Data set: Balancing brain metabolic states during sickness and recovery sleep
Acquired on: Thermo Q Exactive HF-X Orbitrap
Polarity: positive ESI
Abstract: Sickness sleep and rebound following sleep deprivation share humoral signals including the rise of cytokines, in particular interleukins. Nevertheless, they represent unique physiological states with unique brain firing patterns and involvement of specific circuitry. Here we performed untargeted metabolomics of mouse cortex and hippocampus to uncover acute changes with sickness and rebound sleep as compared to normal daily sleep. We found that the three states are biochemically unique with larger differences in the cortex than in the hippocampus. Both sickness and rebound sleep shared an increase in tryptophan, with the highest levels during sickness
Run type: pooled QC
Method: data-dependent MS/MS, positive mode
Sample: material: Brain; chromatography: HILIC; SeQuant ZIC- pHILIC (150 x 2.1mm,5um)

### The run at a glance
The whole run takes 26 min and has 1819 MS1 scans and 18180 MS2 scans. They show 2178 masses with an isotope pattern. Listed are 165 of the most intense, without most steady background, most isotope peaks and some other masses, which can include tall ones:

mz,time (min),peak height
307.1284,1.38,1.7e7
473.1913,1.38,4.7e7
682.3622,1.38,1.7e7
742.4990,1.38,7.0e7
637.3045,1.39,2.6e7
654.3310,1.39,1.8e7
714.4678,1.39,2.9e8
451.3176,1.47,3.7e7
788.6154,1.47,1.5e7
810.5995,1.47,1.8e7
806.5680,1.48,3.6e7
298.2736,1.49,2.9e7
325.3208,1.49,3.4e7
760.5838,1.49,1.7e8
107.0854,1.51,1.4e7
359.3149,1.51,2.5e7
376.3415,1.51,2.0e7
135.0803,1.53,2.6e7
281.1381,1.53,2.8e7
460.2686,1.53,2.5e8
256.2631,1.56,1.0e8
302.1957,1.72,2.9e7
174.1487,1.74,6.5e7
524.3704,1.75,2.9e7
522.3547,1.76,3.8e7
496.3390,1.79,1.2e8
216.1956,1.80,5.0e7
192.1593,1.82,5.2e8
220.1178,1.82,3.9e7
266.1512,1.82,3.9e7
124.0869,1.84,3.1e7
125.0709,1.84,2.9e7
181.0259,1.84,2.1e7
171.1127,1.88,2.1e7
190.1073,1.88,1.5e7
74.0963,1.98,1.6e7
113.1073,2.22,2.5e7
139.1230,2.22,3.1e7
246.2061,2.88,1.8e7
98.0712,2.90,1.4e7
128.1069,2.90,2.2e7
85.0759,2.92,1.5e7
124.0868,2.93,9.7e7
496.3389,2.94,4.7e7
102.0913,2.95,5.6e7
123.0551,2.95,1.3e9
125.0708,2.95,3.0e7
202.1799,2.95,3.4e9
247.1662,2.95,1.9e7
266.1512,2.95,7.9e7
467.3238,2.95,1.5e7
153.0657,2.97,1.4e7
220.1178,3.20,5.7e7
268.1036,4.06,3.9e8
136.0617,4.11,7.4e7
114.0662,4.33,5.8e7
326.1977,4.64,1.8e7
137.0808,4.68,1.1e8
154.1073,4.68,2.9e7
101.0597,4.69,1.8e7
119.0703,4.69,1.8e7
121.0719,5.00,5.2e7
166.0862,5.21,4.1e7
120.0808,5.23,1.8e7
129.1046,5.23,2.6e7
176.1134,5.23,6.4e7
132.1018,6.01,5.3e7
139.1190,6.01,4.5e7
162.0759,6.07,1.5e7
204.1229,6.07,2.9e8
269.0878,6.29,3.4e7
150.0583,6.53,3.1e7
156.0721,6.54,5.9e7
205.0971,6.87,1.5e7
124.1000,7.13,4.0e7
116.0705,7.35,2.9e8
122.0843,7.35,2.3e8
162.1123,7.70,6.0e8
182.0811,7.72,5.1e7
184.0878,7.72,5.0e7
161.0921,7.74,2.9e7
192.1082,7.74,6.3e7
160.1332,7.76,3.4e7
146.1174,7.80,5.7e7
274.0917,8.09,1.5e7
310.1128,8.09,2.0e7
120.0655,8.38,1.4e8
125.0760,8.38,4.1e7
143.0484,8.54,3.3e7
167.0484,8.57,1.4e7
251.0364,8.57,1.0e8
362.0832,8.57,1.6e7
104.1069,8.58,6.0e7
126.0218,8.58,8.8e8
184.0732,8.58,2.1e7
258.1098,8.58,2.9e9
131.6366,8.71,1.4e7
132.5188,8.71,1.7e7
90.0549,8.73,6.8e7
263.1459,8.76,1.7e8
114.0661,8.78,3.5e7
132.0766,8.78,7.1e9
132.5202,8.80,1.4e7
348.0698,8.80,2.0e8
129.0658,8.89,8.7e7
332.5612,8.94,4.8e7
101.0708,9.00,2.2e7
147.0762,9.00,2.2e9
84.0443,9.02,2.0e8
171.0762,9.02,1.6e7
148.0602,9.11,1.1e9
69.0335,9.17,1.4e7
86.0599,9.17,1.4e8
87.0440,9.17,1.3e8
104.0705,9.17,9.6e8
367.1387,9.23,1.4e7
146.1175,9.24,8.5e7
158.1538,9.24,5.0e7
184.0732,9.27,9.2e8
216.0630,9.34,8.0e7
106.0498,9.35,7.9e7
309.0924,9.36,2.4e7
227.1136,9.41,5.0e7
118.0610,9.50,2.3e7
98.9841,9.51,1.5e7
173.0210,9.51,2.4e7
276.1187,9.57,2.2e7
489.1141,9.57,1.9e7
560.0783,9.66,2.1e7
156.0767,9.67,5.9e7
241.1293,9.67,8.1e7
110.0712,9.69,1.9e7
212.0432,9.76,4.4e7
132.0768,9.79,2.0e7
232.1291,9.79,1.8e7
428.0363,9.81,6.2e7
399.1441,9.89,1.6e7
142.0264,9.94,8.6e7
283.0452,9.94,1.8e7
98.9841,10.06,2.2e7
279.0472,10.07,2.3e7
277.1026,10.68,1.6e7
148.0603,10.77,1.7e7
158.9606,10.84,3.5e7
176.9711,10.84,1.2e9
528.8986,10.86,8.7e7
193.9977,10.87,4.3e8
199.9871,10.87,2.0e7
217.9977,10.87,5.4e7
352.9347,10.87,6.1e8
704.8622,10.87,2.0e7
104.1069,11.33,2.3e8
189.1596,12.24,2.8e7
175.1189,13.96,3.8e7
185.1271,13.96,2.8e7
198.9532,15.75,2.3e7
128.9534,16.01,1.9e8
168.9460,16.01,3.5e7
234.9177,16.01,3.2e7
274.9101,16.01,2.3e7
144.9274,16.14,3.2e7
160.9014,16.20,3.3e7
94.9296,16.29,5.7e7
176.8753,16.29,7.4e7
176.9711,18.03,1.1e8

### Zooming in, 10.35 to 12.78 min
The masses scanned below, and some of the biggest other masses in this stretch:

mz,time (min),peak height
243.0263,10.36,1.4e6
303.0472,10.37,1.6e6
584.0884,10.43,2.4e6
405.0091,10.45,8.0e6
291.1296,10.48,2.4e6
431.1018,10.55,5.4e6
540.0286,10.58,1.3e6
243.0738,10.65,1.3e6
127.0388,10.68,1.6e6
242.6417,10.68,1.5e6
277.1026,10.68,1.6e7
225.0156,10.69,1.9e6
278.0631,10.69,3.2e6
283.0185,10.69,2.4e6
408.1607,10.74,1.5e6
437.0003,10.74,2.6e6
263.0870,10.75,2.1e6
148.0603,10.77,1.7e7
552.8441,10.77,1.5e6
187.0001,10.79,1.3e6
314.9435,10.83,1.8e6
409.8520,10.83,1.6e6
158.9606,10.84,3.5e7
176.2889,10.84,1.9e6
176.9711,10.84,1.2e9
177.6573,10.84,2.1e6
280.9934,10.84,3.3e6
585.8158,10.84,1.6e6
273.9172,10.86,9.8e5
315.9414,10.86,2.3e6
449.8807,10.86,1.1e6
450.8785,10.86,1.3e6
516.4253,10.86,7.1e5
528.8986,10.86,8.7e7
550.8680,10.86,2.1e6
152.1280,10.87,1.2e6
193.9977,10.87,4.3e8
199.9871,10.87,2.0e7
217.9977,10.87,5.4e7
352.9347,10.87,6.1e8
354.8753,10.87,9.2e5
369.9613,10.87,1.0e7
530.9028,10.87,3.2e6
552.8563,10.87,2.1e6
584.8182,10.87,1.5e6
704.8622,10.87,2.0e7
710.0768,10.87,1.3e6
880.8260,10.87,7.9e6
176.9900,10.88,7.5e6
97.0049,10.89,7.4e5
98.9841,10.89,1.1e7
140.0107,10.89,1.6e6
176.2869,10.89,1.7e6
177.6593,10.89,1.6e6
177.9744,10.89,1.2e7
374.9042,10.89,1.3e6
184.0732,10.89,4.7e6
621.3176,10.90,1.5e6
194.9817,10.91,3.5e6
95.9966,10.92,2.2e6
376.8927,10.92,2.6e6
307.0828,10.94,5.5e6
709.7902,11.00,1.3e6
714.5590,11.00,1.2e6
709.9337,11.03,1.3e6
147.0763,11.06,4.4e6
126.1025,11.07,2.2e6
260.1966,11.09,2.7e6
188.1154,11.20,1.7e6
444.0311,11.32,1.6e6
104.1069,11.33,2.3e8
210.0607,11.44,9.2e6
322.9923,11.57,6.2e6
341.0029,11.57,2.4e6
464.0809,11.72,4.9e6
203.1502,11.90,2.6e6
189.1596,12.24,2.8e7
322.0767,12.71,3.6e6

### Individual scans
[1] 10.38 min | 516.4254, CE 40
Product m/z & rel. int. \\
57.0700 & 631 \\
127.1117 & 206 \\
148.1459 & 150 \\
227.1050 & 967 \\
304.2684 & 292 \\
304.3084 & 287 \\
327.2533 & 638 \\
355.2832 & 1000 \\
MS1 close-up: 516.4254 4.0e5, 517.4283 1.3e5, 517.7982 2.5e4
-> C29H58NO6+; most likely C29H54O6 as [M+NH4]+. No structure assigned.
Peaks:
- 57.0700 = C4H9+
- 127.1117 = C8H15O+
- 327.2533 = C19H35O4+
- 355.2832 = C21H39O4+

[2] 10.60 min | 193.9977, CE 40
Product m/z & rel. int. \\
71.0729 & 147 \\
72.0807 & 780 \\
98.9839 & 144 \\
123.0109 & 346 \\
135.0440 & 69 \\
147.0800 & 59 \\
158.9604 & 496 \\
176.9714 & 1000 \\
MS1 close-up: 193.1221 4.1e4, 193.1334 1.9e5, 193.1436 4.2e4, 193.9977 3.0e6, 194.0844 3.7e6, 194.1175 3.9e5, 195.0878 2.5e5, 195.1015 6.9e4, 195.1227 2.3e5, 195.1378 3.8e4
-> CH10NO6P2+; most likely CH6O6P2 as [M+NH4]+. No structure assigned. The spectrum may be mixed.
Peaks:
- 158.9604 = CH5O5P2+ (H2O + NH3 lost)
- 176.9714 = CH7O6P2+ (NH3 lost)
Ranked candidates for CH6O6P2 [M+NH4]+:
- Medronic acid, O=P(O)(O)CP(=O)(O)O, p=0.47
- none of these, p=0.53

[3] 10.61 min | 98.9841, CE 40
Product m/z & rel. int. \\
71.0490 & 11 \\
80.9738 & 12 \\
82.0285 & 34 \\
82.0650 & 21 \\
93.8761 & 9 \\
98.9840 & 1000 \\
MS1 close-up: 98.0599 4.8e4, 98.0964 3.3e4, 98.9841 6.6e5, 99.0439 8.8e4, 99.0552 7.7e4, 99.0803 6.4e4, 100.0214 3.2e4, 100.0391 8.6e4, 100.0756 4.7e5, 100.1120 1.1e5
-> Ion formula H4O4P+; adduct and structure open. Possibly formed in the source.

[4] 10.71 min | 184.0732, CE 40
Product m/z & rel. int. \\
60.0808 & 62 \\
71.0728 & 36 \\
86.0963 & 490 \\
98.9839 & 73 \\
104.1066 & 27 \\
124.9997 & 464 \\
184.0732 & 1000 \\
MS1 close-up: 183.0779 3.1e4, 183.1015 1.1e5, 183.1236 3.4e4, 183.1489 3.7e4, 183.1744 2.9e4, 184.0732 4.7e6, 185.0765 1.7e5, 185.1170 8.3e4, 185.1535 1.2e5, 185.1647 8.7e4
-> Ion formula C5H15NO4P+; adduct and structure open.
Peaks:
- 60.0808 = C3H10N+
- 86.0963 = C5H12N+ (H3PO4 lost)
- 98.9839 = H4O4P+ (C5H11N lost)
- 104.1066 = C5H14NO+ (HPO3 lost)
- 124.9997 = C2H6O4P+ (C3H9N lost)
- 184.0732 = precursor

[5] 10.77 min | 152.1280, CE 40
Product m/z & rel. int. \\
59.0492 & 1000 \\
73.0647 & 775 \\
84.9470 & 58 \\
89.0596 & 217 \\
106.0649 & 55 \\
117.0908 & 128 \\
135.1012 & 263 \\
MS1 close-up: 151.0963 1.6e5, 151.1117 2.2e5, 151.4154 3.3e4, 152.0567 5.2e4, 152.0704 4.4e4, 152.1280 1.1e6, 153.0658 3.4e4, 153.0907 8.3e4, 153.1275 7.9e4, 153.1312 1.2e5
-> C6H18NO3+; most likely C6H14O3 as [M+NH4]+. No structure assigned.
Peaks:
- 59.0492 = C3H7O+
- 73.0647 = C4H9O+
- 89.0596 = C4H9O2+
- 117.0908 = C6H13O2+ (H2O + NH3 lost)
- 135.1012 = C6H15O3+ (NH3 lost)

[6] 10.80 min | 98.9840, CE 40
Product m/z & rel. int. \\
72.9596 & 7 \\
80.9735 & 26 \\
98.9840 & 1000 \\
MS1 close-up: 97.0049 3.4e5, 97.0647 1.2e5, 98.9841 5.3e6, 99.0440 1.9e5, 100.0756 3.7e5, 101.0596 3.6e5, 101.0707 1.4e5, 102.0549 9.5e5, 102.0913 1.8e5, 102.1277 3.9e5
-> Ion formula H4O4P+; adduct and structure open. Possibly formed in the source.
Peaks:
- 80.9735 = H2O3P+ (H2O lost)
- 98.9840 = precursor

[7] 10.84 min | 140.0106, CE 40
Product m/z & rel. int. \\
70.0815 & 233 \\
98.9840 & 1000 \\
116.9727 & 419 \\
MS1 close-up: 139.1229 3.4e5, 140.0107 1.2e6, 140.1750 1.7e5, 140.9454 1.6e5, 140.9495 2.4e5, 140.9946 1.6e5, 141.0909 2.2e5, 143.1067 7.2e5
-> Ion formula C2H7NO4P+; adduct and structure open.
Peaks:
- 98.9840 = H4O4P+ (C2H3N lost)

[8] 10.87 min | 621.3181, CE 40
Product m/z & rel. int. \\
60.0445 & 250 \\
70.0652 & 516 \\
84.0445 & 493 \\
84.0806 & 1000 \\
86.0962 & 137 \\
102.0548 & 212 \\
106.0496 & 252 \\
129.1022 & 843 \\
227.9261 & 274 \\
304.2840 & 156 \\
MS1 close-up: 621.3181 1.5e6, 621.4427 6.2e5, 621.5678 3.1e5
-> Fragments with one fitting formula: 129.1022 C6H13N2O+, 106.0496 C3H8NO3+, 102.0548 C4H8NO2+, 86.0962 C5H12N+, 84.0806 C5H10N+, 84.0445 C4H6NO+, 70.0652 C4H8N+, 60.0445 C2H6NO+. Possible markers: 84.0806 (lysine or pipecolate immonium), 84.0445 (glutamate or glutamine fragment), 70.0652 (proline immonium).

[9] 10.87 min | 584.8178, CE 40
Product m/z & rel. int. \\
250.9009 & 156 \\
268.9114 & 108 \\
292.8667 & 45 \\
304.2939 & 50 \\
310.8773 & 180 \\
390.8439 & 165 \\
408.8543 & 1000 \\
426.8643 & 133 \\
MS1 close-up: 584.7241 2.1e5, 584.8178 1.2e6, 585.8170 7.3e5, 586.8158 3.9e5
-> Reads as inorganic or metal-containing ion.

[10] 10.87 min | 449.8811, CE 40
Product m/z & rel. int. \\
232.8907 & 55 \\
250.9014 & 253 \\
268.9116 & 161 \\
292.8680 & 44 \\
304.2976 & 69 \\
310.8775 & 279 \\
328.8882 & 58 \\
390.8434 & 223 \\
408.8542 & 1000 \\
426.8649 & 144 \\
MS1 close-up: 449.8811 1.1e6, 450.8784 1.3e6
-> Reads as inorganic or metal-containing ion.

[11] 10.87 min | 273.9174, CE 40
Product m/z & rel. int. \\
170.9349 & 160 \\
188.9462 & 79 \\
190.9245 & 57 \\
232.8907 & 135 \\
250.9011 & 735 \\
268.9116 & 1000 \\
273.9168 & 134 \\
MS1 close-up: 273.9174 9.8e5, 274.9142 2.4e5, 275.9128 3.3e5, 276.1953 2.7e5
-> Reads as inorganic or metal-containing ion.

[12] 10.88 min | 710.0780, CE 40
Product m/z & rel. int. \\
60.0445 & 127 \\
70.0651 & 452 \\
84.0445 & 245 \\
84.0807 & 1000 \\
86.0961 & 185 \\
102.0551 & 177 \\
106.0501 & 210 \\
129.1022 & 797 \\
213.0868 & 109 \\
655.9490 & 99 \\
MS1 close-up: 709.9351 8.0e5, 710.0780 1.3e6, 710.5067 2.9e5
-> Fragments with one fitting formula: 129.1022 C6H13N2O+, 106.0501 C3H8NO3+, 102.0551 C4H8NO2+, 86.0961 C5H12N+, 84.0807 C5H10N+, 84.0445 C4H6NO+, 70.0651 C4H8N+, 60.0445 C2H6NO+. Possible markers: 86.0961 (leucine or isoleucine immonium), 84.0807 (lysine or pipecolate immonium), 84.0445 (glutamate or glutamine fragment).

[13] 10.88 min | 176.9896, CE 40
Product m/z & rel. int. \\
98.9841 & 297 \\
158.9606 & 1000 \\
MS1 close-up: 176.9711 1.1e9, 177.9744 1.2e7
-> Reads as inorganic or metal-containing ion. The spectrum may be mixed.

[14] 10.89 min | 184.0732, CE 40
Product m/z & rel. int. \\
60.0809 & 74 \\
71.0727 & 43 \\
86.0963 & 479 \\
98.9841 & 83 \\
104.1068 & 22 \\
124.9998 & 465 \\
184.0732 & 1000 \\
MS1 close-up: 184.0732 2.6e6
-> Ion formula C5H15NO4P+; adduct and structure open.
Peaks:
- 60.0809 = C3H10N+
- 86.0963 = C5H12N+ (H3PO4 lost)
- 98.9841 = H4O4P+ (C5H11N lost)
- 104.1068 = C5H14NO+ (HPO3 lost)
- 124.9998 = C2H6O4P+ (C3H9N lost)
- 184.0732 = precursor

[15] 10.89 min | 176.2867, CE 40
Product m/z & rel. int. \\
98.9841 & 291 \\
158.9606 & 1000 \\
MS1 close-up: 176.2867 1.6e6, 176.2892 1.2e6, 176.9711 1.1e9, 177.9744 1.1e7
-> Reads as inorganic or metal-containing ion. The spectrum may be mixed.

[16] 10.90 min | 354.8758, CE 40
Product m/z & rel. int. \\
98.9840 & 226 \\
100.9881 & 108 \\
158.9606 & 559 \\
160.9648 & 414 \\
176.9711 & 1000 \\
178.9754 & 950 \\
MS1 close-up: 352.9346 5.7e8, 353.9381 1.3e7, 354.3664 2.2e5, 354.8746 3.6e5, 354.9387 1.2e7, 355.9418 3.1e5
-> Reads as inorganic or metal-containing ion. The spectrum may be mixed.

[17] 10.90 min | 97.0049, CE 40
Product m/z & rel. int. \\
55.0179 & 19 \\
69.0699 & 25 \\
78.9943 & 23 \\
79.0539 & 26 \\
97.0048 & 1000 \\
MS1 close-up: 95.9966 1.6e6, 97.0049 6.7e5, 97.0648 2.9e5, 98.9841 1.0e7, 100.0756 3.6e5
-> Ion formula CH6O3P+; adduct and structure open.

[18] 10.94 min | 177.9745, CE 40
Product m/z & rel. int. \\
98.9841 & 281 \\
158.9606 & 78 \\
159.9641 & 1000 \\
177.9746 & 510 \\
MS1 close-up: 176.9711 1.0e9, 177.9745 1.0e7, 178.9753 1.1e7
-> Ion formula CH7O6P2+; adduct and structure open. The selected precursor is its M+1 isotope peak.

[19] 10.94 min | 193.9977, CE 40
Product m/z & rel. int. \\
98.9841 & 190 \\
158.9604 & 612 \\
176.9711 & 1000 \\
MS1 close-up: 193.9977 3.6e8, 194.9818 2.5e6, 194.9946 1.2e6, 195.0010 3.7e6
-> Likely Medronic acid, O=P(O)(O)CP(=O)(O)O (CH6O6P2, [M+NH4]+). Likely class: Organic phosphonic acids and derivatives.
Peaks:
- 158.9604 = CH5O5P2+ (H2O + NH3 lost)
- 176.9711 = CH7O6P2+ (NH3 lost)
Ranked candidates for CH6O6P2 [M+NH4]+:
- Medronic acid, O=P(O)(O)CP(=O)(O)O, p=0.80
- none of these, p=0.20

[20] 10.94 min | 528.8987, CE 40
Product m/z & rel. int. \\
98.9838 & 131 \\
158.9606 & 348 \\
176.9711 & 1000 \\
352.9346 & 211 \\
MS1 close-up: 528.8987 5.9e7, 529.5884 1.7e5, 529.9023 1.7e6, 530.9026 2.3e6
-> Reads as inorganic or metal-containing ion.

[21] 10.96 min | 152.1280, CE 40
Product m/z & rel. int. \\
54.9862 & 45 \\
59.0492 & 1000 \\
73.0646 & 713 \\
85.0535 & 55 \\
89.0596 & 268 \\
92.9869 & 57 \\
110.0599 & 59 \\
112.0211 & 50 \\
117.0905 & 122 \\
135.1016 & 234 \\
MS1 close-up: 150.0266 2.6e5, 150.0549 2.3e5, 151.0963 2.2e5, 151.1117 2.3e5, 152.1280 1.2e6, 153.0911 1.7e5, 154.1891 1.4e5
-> C6H18NO3+; most likely C6H14O3 as [M+NH4]+. No structure assigned.
Peaks:
- 59.0492 = C3H7O+
- 73.0646 = C4H9O+
- 89.0596 = C4H9O2+
- 117.0905 = C6H13O2+ (H2O + NH3 lost)
- 135.1016 = C6H15O3+ (NH3 lost)

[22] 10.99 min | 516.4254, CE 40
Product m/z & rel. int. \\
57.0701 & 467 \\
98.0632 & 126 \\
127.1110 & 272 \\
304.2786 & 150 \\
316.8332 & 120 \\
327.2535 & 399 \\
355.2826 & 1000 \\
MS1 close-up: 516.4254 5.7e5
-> Ion formula C29H58NO6+; adduct and structure open. Likely class: Glycerolipids.
Peaks:
- 57.0701 = C4H9+
- 127.1110 = C8H15O+
- 327.2535 = C19H35O4+
- 355.2826 = C21H39O4+

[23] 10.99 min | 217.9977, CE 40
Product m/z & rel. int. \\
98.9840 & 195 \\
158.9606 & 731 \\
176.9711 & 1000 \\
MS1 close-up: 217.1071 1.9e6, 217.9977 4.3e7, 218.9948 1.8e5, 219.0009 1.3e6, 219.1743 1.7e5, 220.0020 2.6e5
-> Tentative composition C3H10NO6P2+. Likely class: Organic phosphonic acids and derivatives.
Peaks:
- 158.9606 = CH5O5P2+ (C2H5NO lost)
- 176.9711 = CH7O6P2+ (C2H3N lost)

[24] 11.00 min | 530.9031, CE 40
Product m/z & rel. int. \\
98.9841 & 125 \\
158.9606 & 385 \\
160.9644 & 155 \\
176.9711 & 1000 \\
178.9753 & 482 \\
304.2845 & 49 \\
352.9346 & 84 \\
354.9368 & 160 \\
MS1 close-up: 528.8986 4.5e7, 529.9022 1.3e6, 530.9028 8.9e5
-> Reads as inorganic or metal-containing ion.

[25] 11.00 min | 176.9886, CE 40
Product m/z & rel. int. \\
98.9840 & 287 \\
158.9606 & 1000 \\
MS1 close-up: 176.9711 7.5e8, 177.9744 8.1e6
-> Reads as inorganic or metal-containing ion. The spectrum may be mixed.

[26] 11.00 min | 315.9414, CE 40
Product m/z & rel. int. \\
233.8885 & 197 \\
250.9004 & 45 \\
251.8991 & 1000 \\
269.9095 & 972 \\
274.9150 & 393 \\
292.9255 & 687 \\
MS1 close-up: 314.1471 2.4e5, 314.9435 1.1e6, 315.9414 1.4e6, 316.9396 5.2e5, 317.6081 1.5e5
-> Reads as inorganic or metal-containing ion.

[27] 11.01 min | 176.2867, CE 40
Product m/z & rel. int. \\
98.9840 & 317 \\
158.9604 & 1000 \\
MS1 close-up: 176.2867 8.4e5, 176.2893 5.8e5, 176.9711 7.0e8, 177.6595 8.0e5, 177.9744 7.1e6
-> Reads as inorganic or metal-containing ion. The spectrum may be mixed.

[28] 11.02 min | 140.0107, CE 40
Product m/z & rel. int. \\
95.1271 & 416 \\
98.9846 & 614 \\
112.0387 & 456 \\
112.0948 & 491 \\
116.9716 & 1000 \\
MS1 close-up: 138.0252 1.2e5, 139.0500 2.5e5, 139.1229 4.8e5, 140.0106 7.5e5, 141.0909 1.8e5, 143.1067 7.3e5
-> Tentative composition C2H7NO4P+.

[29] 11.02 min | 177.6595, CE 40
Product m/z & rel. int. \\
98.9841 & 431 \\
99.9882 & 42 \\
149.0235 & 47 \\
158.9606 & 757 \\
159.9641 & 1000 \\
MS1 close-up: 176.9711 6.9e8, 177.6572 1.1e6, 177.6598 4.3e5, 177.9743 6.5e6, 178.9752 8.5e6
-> Reads as inorganic or metal-containing ion. The spectrum may be mixed.

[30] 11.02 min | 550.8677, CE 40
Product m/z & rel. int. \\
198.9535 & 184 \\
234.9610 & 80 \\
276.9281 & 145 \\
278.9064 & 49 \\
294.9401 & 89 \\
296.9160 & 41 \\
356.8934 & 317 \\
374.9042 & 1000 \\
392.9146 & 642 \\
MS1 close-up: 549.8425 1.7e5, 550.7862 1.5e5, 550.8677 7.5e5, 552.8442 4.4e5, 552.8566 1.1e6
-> Reads as inorganic or metal-containing ion.

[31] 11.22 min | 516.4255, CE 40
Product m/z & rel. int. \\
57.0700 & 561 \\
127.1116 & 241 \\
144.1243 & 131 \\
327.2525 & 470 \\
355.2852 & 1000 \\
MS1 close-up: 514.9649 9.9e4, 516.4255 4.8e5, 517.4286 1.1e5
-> Ion formula C29H58NO6+; adduct and structure open.
Peaks:
- 57.0700 = C4H9+
- 127.1116 = C8H15O+
- 327.2525 = C19H35O4+
- 355.2852 = C21H39O4+

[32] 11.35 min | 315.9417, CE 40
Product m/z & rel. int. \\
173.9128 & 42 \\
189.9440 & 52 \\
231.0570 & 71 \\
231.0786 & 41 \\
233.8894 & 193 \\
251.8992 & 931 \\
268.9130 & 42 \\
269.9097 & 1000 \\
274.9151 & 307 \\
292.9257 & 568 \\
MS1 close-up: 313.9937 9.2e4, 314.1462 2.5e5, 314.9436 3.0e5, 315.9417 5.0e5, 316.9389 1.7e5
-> Reads as inorganic or metal-containing ion.

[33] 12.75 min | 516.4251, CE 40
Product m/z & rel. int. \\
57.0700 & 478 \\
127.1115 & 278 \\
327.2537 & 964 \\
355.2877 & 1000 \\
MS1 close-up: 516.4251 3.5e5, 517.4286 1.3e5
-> Ion formula C29H58NO6+; adduct and structure open.
Peaks:
- 57.0700 = C4H9+
- 127.1115 = C8H15O+
- 327.2537 = C19H35O4+

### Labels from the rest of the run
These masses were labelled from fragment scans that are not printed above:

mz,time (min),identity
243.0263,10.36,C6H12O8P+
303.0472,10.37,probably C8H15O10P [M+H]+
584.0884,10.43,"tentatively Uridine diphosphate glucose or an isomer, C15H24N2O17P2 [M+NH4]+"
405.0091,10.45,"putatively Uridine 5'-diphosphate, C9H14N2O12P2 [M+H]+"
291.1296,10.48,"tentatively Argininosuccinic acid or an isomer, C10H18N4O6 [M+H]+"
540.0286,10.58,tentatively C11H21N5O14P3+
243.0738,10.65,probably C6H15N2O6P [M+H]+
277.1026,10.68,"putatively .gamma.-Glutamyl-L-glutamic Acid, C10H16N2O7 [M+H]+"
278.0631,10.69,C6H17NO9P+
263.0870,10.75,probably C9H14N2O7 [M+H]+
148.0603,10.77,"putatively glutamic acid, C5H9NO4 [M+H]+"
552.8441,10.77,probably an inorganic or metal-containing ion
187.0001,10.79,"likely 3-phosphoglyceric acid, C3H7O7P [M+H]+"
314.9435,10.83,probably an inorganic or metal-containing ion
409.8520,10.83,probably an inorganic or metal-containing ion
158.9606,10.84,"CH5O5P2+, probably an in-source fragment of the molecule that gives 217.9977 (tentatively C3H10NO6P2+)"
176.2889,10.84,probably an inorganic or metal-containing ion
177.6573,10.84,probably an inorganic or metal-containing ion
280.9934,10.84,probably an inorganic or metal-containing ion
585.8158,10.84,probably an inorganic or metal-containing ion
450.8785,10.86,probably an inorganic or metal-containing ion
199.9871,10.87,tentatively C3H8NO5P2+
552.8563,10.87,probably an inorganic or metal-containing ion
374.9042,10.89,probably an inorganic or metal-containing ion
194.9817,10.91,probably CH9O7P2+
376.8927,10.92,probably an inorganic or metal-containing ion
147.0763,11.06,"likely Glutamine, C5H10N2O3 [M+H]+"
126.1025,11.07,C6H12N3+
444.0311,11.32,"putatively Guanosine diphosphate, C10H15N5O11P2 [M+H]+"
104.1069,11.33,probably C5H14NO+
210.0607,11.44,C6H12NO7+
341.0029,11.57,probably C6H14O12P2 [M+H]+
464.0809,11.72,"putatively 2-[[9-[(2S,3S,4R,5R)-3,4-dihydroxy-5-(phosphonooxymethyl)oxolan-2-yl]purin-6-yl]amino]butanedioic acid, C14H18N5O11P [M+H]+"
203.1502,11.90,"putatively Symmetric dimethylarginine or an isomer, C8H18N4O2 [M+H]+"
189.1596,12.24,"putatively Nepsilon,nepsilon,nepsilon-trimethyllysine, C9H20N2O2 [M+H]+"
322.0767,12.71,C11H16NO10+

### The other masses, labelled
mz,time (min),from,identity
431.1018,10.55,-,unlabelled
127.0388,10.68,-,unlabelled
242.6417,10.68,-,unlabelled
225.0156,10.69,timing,probably [M+H-2H2O]+ of the molecule that gives 278.0631 (C6H13O9P)
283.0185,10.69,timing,probably [M+Na]+ of the molecule that gives 278.0631 (C6H13O9P)
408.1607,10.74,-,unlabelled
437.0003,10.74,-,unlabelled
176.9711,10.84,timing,probably [M+H]+ of the molecule that gives 193.9977 (likely Medronic acid)
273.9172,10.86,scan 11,probably an inorganic or metal-containing ion
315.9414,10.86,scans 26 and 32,probably an inorganic or metal-containing ion
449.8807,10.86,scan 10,probably an inorganic or metal-containing ion
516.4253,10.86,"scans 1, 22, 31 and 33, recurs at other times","probably C29H54O6 [M+NH4]+ (perhaps background, or a peak's tail)"
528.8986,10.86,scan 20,probably an inorganic or metal-containing ion
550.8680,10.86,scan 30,probably an inorganic or metal-containing ion
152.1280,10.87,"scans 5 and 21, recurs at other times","probably C6H14O3 [M+NH4]+ (perhaps background, or a peak's tail)"
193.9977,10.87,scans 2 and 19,"likely Medronic acid, CH6O6P2 [M+NH4]+"
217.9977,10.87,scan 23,tentatively C3H10NO6P2+
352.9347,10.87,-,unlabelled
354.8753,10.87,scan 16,probably an inorganic or metal-containing ion
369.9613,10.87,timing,probably [2M+NH4]+ of the molecule that gives 193.9977 (likely Medronic acid)
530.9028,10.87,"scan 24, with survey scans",probably an isotope peak of 528.8986
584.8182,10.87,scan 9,probably an inorganic or metal-containing ion
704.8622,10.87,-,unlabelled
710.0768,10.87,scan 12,unlabelled
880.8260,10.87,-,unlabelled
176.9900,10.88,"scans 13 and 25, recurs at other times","probably an inorganic or metal-containing ion (perhaps background, or a peak's tail)"
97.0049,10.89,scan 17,probably CH6O3P+
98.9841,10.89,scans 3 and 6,probably H4O4P+
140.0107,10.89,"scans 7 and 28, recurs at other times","C2H7NO4P+ (perhaps background, or a peak's tail)"
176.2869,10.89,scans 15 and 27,probably an inorganic or metal-containing ion
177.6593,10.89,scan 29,probably an inorganic or metal-containing ion
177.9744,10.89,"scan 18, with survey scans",probably an isotope peak of 176.9711
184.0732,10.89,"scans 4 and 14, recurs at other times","C5H15NO4P+ (perhaps background, or a peak's tail)"
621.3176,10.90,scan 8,unlabelled
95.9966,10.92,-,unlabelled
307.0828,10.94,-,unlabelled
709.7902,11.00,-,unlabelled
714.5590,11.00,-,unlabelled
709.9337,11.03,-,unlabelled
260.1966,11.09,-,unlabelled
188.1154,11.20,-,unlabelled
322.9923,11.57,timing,probably [M+H-H2O]+ of the molecule that gives 341.0029 (C6H14O12P2)

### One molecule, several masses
- At 10.69 min, 3 masses probably come from one molecule, C6H13O9P: 278.0631 [M+NH4]+, 283.0185 [M+Na]+ and 225.0156 [M+H-2H2O]+.
- At 10.87 min, 3 masses probably come from one molecule, likely Medronic acid (CH6O6P2): 193.9977 [M+NH4]+, 176.9711 [M+H]+ and 369.9613 [2M+NH4]+.
- At 11.57 min, 2 masses probably come from one molecule, C6H14O12P2: 341.0029 [M+H]+ and 322.9923 [M+H-H2O]+.